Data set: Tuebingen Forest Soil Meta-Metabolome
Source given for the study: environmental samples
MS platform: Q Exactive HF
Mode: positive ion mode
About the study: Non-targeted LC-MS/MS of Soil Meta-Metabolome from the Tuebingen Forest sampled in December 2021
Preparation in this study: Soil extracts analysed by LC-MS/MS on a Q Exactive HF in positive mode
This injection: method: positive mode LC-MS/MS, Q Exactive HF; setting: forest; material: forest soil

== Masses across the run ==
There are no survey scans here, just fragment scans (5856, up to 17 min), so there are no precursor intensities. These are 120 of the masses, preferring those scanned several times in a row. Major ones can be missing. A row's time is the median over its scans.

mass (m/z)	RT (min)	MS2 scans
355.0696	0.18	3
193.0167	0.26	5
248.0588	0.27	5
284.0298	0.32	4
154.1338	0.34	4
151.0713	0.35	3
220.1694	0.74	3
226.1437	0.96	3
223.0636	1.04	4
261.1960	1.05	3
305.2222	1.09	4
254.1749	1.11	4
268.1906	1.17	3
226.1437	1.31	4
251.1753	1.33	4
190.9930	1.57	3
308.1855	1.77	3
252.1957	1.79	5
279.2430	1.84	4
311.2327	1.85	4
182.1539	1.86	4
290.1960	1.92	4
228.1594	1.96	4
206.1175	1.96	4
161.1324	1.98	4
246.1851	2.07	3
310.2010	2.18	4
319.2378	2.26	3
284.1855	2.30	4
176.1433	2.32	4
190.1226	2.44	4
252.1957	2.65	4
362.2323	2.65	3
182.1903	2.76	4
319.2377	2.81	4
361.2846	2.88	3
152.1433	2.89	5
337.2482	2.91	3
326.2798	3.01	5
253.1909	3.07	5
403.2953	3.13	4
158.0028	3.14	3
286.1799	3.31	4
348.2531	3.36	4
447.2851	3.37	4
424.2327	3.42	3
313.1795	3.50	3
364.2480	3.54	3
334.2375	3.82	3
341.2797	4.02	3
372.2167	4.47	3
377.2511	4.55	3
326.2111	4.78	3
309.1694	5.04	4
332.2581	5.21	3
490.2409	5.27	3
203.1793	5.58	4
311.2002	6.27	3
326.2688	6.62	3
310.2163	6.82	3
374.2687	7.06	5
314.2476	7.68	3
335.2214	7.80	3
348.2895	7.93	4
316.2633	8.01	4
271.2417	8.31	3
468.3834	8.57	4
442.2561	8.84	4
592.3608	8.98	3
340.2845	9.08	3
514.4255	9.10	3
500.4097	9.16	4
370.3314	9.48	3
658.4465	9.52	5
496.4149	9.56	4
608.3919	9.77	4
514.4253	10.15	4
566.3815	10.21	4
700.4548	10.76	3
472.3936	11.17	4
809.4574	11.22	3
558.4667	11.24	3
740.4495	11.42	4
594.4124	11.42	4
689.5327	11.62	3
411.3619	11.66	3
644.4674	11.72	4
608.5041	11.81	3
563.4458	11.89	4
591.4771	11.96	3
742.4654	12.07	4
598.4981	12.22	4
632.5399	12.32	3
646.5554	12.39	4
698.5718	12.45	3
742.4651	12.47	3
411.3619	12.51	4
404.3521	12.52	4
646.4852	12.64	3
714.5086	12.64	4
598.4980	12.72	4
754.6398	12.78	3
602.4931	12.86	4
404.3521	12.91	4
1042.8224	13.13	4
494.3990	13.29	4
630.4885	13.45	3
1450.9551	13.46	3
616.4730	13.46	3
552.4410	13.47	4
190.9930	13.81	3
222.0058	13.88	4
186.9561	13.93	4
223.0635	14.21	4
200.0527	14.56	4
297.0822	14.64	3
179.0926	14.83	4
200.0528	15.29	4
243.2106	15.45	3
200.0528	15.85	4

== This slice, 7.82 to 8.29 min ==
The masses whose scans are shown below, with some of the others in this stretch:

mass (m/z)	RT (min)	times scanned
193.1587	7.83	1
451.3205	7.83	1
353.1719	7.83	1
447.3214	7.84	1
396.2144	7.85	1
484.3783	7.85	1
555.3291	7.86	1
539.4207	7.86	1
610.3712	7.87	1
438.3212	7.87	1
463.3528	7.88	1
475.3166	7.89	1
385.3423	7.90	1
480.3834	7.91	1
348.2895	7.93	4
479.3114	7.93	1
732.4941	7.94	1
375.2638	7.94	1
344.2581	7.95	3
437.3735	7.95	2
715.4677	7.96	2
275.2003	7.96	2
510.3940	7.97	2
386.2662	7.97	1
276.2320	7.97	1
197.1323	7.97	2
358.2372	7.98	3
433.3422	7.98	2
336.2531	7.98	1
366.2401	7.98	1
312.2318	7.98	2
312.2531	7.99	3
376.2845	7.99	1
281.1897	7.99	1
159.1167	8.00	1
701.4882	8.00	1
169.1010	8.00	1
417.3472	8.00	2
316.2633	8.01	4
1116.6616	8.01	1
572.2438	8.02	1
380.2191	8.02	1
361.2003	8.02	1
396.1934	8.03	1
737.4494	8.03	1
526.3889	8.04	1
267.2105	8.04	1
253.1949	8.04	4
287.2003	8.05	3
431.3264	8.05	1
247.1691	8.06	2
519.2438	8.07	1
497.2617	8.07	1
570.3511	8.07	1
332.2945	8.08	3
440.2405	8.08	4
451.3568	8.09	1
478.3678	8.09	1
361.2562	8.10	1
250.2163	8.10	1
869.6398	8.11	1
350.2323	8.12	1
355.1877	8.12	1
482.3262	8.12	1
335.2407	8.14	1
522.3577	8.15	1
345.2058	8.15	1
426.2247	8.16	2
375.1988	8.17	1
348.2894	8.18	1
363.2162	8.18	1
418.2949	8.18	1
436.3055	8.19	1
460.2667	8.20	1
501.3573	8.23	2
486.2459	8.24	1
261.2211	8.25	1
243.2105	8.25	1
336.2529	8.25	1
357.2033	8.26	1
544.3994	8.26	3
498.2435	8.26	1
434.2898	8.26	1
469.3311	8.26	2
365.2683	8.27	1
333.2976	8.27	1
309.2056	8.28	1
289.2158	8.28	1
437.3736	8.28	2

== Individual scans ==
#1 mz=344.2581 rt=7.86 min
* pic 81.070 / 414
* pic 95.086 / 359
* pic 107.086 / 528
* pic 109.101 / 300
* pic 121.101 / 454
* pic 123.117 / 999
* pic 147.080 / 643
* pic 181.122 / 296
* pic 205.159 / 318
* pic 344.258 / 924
Likely formula C22H33NO2 ([M+H]+, ion C22H34NO2+). Confidence 0.74.

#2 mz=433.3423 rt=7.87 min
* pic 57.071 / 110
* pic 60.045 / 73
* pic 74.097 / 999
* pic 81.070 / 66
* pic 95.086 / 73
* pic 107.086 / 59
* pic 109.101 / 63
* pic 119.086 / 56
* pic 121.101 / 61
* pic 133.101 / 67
Fragment formulas: 109.101 C8H13+, 95.086 C7H11+, 81.070 C6H9+, 74.097 C4H12N+, 60.045 C2H6NO+, 57.071 C4H9+. Best ion formula, uncertain: C26H45N2O3+. Confidence 0.59.

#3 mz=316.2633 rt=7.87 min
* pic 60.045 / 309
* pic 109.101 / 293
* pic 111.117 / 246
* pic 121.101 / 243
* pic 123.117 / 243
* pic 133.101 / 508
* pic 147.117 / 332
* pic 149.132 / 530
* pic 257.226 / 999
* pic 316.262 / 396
Fragment formulas: 257.226 C19H29+, 109.101 C8H13+, 60.045 C2H6NO+. Likely formula C21H33NO ([M+H]+, ion C21H34NO+). Confidence 0.81.

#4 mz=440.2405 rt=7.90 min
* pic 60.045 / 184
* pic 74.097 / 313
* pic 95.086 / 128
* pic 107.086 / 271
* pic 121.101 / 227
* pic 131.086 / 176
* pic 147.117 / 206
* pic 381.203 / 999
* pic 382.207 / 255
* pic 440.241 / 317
Low-mass fragments fit 107.086 C8H11+, 95.086 C7H11+. Formula: undetermined. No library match.

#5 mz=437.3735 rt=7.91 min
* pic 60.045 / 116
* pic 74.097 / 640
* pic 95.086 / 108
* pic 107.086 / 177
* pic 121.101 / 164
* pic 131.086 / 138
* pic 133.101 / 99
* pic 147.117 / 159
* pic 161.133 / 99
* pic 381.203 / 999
Best ion formula, uncertain: C26H49N2O3+. Another ion of the same compound would help confirm this. Confidence 0.90.

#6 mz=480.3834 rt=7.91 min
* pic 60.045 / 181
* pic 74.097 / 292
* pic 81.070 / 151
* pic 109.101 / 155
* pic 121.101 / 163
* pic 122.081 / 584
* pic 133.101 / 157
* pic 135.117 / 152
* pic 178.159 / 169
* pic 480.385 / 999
Best ion formula, uncertain: C32H50NO2+. Another ion of the same compound would help confirm this. Confidence 0.79.

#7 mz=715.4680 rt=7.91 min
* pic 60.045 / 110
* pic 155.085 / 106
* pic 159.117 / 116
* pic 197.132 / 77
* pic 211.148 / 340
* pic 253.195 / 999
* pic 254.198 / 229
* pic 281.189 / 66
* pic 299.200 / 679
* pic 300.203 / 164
Peaks explained: 299.200 C20H27O2+, 253.195 C19H25+. Ion formula C44H63N2O6+; adduct and structure open. Confidence 0.93.
Ranked candidates for C22H31NO3 [2M+H]+:
  0.21 CC(=O)NC1CC2C(C)(C(=O)O)CCCC2(C)c2ccc(C(C)C)cc21 (in silico)
  0.79 other

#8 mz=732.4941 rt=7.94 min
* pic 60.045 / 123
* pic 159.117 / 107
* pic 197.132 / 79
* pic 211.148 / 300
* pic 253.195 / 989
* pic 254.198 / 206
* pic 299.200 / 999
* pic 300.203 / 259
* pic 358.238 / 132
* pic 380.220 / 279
Ion formula C44H66N3O6+; adduct and structure open. Confidence 0.92. Class: Prenol lipids. Another ion of the same compound would help confirm this.

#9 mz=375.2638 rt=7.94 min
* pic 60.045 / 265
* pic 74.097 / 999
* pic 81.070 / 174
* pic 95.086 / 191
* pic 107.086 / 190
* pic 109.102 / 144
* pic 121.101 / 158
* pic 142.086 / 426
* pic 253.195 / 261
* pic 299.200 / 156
Best ion formula, uncertain: C22H35N2O3+. A better scan would help confirm this. Confidence 0.87.

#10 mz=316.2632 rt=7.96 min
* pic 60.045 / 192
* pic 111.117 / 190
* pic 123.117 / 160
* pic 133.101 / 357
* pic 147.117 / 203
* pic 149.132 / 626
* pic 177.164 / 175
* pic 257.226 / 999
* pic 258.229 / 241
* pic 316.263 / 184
Likely formula C21H33NO ([M+H]+, ion C21H34NO+). Confidence 0.81.

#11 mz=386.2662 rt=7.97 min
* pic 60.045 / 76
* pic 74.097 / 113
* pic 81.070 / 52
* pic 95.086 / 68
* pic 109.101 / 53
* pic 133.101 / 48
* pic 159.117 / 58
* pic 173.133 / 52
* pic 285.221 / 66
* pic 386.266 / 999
Ion formula C22H37NNaO3+; adduct and structure open. Another ion of the same compound would help confirm this. Confidence 0.98.

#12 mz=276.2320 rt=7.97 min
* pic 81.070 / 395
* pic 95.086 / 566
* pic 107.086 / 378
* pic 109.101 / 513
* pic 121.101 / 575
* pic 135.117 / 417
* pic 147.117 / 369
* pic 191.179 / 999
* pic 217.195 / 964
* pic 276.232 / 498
Peaks explained: 217.195 C16H25+, 191.179 C14H23+, 109.101 C8H13+, 95.086 C7H11+. Best ion formula, uncertain: C18H30NO+. Confidence 0.82.

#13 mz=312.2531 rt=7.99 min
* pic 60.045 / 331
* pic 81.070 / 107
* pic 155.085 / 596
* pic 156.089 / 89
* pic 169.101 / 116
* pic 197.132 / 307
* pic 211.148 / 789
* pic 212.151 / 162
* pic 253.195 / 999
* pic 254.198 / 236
Ion formula C18H34NO3+; adduct and structure open. A better scan would help confirm this. Some main peaks are unassigned, so the spectrum may be mixed.

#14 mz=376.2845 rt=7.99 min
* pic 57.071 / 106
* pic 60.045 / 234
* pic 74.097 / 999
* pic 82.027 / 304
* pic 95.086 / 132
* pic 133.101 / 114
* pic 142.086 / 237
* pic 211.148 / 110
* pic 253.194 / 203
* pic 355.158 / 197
Ion formula C23H38NO3+; adduct and structure open. Confidence 0.92.

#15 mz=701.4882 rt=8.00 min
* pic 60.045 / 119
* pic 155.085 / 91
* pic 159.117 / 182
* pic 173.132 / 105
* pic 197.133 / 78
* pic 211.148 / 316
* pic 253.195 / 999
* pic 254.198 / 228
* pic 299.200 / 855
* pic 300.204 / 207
Low-mass fragments fit 155.085 C12H11+. Formula: undetermined. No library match.

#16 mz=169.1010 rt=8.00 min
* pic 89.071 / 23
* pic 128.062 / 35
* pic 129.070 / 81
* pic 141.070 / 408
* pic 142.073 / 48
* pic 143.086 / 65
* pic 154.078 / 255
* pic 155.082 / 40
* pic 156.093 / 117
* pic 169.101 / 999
Ion formula C13H13+; adduct and structure open. Confidence 1.00.

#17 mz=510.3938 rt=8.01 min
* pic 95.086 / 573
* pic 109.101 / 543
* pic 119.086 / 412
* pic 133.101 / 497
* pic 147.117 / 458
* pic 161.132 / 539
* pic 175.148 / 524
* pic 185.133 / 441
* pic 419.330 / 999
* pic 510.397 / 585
Ion formula C33H52NO3+; adduct and structure open. Another ion of the same compound would help confirm this. Confidence 0.90.

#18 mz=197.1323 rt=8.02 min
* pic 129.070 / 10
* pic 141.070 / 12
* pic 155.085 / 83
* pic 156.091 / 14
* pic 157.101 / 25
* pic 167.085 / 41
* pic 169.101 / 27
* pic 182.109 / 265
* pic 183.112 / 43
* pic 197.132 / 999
Ion formula C15H17+; adduct and structure open. Confidence 1.00.

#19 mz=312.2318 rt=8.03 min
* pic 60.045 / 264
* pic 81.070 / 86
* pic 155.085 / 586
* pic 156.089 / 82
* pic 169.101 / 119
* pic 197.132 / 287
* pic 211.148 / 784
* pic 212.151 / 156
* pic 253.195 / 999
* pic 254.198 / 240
Ion formula C21H30NO+; adduct and structure open. Confidence 0.94.

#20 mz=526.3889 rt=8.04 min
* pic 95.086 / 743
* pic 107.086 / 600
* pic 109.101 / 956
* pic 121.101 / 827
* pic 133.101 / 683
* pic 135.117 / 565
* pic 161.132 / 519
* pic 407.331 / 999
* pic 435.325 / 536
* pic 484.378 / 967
Assigned ions: 484.378 C31H50NO3+, 435.325 C30H43O2+, 407.331 C29H43O+, 109.101 C8H13+, 107.086 C8H11+, 95.086 C7H11+. Ion formula C33H52NO4+; adduct and structure open. Confidence 0.99.

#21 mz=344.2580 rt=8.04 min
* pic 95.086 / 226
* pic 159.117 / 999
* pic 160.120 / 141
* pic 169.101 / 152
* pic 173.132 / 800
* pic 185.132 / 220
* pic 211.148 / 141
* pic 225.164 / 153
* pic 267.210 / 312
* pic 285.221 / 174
Assigned ions: 267.210 C20H27+, 95.086 C7H11+. Likely formula C22H33NO2 ([M+H]+, ion C22H34NO2+). Confidence 0.96. Class: Prenol lipids.

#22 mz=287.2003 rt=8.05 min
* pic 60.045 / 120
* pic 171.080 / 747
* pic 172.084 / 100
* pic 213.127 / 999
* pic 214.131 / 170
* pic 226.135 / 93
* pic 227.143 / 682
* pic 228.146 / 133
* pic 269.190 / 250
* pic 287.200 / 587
Ion formula C19H27O2+; adduct and structure open. Confidence 1.00.

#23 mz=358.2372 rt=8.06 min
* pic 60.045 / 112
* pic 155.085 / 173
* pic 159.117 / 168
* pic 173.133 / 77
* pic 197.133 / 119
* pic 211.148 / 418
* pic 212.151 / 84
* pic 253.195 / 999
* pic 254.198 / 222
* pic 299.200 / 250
Assigned ions: 299.200 C20H27O2+, 253.195 C19H25+, 211.148 C16H19+, 197.133 C15H17+, 155.085 C12H11+, 60.045 C2H6NO+. Likely formula C22H31NO3 ([M+H]+, ion C22H32NO3+). Confidence 0.88. Class: Prenol lipids.
Ranked candidates for C22H31NO3 [M+H]+:
  0.12 CC(=O)NC1CC2C(C)(C(=O)O)CCCC2(C)c2ccc(C(C)C)cc21 (in silico)
  0.88 other

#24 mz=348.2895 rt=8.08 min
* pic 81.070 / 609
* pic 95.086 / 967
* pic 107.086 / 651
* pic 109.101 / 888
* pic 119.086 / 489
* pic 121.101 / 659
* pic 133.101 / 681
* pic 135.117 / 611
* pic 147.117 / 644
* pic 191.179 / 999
Ion formula C22H38NO2+; adduct and structure open. Confidence 0.96.

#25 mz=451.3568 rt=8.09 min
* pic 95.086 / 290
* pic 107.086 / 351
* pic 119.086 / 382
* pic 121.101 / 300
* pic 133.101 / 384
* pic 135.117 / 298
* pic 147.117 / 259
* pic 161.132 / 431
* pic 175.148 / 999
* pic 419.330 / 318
Assigned product ions: 419.330 C30H43O+, 175.148 C13H19+, 119.086 C9H11+, 107.086 C8H11+. Ion formula C31H47O2+; adduct and structure open. Confidence 0.99.

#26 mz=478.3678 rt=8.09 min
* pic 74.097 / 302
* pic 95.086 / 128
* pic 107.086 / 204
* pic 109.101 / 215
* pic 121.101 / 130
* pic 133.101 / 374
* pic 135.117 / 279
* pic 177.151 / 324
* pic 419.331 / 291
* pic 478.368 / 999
Best ion formula, uncertain: C32H48NO2+. Another ion of the same compound would help confirm this. Confidence 0.90.

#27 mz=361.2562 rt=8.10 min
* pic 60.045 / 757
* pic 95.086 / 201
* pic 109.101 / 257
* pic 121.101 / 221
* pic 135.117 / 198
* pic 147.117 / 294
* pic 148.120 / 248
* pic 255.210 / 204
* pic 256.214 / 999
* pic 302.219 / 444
Likely formula C22H33NO3 ([M+H]+, ion C22H34NO3+). Confidence 0.91. Class: Prenol lipids. The selected precursor is its M+1 isotope peak.

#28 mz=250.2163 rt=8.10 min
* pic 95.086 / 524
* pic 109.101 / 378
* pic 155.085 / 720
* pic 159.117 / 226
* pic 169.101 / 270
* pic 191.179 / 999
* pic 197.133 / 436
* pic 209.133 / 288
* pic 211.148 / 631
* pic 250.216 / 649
Peaks explained: 191.179 C14H23+, 109.101 C8H13+, 95.086 C7H11+. Likely formula C16H27NO ([M+H]+, ion C16H28NO+).

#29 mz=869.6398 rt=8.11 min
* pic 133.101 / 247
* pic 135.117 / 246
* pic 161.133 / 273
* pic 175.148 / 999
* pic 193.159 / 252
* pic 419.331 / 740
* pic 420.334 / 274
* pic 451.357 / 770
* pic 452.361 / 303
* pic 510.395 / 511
Formula: undetermined. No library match.

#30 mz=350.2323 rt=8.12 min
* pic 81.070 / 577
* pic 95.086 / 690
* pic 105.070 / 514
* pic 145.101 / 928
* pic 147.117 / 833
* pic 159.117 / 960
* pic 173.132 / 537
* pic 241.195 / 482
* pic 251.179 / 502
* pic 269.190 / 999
Ion formula C20H32NO4+; adduct and structure open. Confidence 1.00.

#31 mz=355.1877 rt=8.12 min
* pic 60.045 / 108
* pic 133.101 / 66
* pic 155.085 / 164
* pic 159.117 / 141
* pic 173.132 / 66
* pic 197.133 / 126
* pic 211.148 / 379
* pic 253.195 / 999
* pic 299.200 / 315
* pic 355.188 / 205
Likely formula C20H28O4 ([M+Na]+, ion C20H28NaO4+). A better scan would help confirm this. Confidence 0.87.

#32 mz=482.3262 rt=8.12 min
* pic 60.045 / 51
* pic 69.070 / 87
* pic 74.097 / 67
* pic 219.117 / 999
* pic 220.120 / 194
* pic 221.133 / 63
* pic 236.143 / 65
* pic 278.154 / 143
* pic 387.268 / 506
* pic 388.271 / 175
Candidate ion formulas, none certain: C30H44NO4+ 0.68. Top candidate: [M+H]+ of C30H43NO4. Under C30H44NO4+: assigned product ions: 387.268 C28H35O+, 278.154 C19H20NO+, 219.117 C17H15+, 69.070 C5H9+. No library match.

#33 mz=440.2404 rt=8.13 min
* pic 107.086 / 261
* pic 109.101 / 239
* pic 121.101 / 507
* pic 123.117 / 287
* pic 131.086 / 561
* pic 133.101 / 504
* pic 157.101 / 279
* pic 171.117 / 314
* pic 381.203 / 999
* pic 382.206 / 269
Low-mass fragments fit 109.101 C8H13+, 107.086 C8H11+. Candidate ion formulas, none certain: C19H39NO8P+ 0.23. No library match.

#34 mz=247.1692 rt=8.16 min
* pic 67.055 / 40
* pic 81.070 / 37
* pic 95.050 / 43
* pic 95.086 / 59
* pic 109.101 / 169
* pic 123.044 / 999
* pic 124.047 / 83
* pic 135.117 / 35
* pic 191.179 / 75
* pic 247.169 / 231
Ion formula C16H23O2+; adduct and structure open. Confidence 1.00.

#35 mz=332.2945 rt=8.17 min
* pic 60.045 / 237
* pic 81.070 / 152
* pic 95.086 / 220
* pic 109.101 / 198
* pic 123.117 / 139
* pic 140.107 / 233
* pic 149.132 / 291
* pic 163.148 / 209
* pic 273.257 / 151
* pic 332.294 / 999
Likely formula C22H37NO ([M+H]+, ion C22H38NO+). Confidence 0.74.
Ranked candidates for C22H37NO [M+H]+:
  0.11 CC(=O)NCC=C(C)CCC=C(C)CCC=C(C)CCC=C(C)C
  0.89 other

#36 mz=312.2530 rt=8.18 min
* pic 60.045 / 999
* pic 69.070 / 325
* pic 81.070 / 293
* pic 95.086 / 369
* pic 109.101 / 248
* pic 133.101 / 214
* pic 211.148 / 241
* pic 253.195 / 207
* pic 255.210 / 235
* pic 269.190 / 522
Fragments: 109.101 C8H13+, 95.086 C7H11+, 81.070 C6H9+, 69.070 C5H9+, 60.045 C2H6NO+. Ion formula C18H34NO3+; adduct and structure open. Confidence 0.92.

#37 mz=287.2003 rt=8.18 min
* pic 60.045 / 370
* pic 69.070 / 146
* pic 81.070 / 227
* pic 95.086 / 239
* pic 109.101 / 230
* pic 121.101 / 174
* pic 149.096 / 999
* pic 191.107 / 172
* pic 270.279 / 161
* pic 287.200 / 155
Ion formula C19H27O2+; adduct and structure open. Confidence 0.99.

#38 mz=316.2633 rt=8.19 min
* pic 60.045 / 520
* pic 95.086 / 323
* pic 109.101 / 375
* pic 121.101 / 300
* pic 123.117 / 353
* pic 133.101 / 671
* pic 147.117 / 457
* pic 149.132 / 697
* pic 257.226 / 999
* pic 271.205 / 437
Precursor loses C2H7N to 271.205. Peaks explained: 271.205 C19H27O+, 257.226 C19H29+, 109.101 C8H13+, 60.045 C2H6NO+. Likely formula C21H33NO ([M+H]+, ion C21H34NO+). Confidence 0.80.

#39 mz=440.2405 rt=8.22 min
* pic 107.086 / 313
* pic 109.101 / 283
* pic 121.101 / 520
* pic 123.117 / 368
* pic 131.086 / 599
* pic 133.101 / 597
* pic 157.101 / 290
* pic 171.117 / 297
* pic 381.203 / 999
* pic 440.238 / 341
Best ion formula, uncertain: C24H35NNaO5+. Another ion of the same compound would help confirm this. Confidence 0.70.

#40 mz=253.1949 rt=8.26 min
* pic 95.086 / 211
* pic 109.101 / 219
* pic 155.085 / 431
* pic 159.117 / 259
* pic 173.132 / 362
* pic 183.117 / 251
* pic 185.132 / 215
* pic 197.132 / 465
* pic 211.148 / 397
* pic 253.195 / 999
Ion formula C19H25+; adduct and structure open. Confidence 1.00.

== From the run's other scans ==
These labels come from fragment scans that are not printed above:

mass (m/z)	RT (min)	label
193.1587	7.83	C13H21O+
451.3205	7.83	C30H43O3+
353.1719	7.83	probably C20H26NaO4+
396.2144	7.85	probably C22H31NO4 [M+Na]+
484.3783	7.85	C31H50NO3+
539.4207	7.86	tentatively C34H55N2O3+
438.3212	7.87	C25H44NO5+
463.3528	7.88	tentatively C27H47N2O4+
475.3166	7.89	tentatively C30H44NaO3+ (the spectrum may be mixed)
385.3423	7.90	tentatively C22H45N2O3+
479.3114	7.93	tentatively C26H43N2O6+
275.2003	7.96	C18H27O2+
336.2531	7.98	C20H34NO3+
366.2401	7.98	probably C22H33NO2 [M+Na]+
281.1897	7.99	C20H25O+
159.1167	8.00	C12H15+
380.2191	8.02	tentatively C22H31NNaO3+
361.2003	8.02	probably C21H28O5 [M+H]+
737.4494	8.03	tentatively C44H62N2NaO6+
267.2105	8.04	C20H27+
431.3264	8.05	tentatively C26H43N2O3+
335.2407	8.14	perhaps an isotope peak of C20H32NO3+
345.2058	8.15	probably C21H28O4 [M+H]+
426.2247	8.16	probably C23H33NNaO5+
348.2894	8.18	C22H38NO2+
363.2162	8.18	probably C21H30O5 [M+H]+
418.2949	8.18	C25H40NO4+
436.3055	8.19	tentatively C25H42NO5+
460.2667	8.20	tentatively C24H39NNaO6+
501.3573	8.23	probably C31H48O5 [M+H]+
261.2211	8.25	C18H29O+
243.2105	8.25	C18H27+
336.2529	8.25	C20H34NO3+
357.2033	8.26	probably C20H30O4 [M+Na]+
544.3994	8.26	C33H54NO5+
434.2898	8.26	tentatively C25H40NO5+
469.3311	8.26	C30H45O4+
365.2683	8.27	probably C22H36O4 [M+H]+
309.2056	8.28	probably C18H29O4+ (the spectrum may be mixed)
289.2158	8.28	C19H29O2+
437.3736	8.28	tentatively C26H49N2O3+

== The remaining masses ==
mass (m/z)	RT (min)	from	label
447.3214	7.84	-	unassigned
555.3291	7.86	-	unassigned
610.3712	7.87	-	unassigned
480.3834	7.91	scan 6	tentatively C32H50NO2+
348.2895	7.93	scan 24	C22H38NO2+
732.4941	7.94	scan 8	probably C44H66N3O6+
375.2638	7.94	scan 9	tentatively C22H35N2O3+
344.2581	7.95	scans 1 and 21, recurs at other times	probably C22H33NO2 [M+H]+ (perhaps background, or a peak's tail)
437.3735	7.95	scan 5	tentatively C26H49N2O3+
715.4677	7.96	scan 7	C44H63N2O6+
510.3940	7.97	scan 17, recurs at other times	probably C33H52NO3+ (perhaps background, or a peak's tail)
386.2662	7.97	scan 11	probably C22H37NNaO3+
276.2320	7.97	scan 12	tentatively C18H30NO+
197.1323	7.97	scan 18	C15H17+
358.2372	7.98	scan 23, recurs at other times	probably C22H31NO3 [M+H]+ (perhaps background, or a peak's tail)
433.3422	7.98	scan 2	tentatively C26H45N2O3+
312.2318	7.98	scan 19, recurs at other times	C21H30NO+ (perhaps background, or a peak's tail)
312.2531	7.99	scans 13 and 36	probably C18H34NO3+ (the spectrum may be mixed)
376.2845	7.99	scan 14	C23H38NO3+
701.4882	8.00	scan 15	unassigned
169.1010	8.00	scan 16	C13H13+
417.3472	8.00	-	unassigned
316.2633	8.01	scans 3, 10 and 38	probably C21H33NO [M+H]+
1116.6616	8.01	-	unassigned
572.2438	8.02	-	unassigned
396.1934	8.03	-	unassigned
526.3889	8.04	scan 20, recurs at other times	C33H52NO4+ (perhaps background, or a peak's tail)
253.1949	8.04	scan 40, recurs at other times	C19H25+ (perhaps background, or a peak's tail)
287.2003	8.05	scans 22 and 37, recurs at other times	C19H27O2+ (perhaps background, or a peak's tail)
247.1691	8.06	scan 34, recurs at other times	C16H23O2+ (perhaps background, or a peak's tail)
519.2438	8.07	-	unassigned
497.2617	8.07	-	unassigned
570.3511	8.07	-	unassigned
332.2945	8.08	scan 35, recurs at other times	probably C22H37NO [M+H]+ (perhaps background, or a peak's tail)
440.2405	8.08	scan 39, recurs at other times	tentatively C24H35NNaO5+ (perhaps background, or a peak's tail)
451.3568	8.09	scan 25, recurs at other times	C31H47O2+ (perhaps background, or a peak's tail)
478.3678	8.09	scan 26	tentatively C32H48NO2+
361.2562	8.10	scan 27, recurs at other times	perhaps an isotope peak of C22H34NO3+ (perhaps background, or a peak's tail)
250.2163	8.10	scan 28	probably C16H27NO [M+H]+
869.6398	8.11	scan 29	unassigned
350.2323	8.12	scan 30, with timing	probably [M+NH4]+ of the molecule that gives 355.1877 (C20H28O4)
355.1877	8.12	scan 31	probably C20H28O4 [M+Na]+
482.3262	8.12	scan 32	unassigned
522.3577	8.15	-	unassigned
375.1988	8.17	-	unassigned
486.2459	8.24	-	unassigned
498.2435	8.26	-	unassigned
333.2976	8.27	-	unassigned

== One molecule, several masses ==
- At 8.12 min, 2 masses probably come from one molecule, C20H28O4: 355.1877 [M+Na]+ and 350.2323 [M+NH4]+.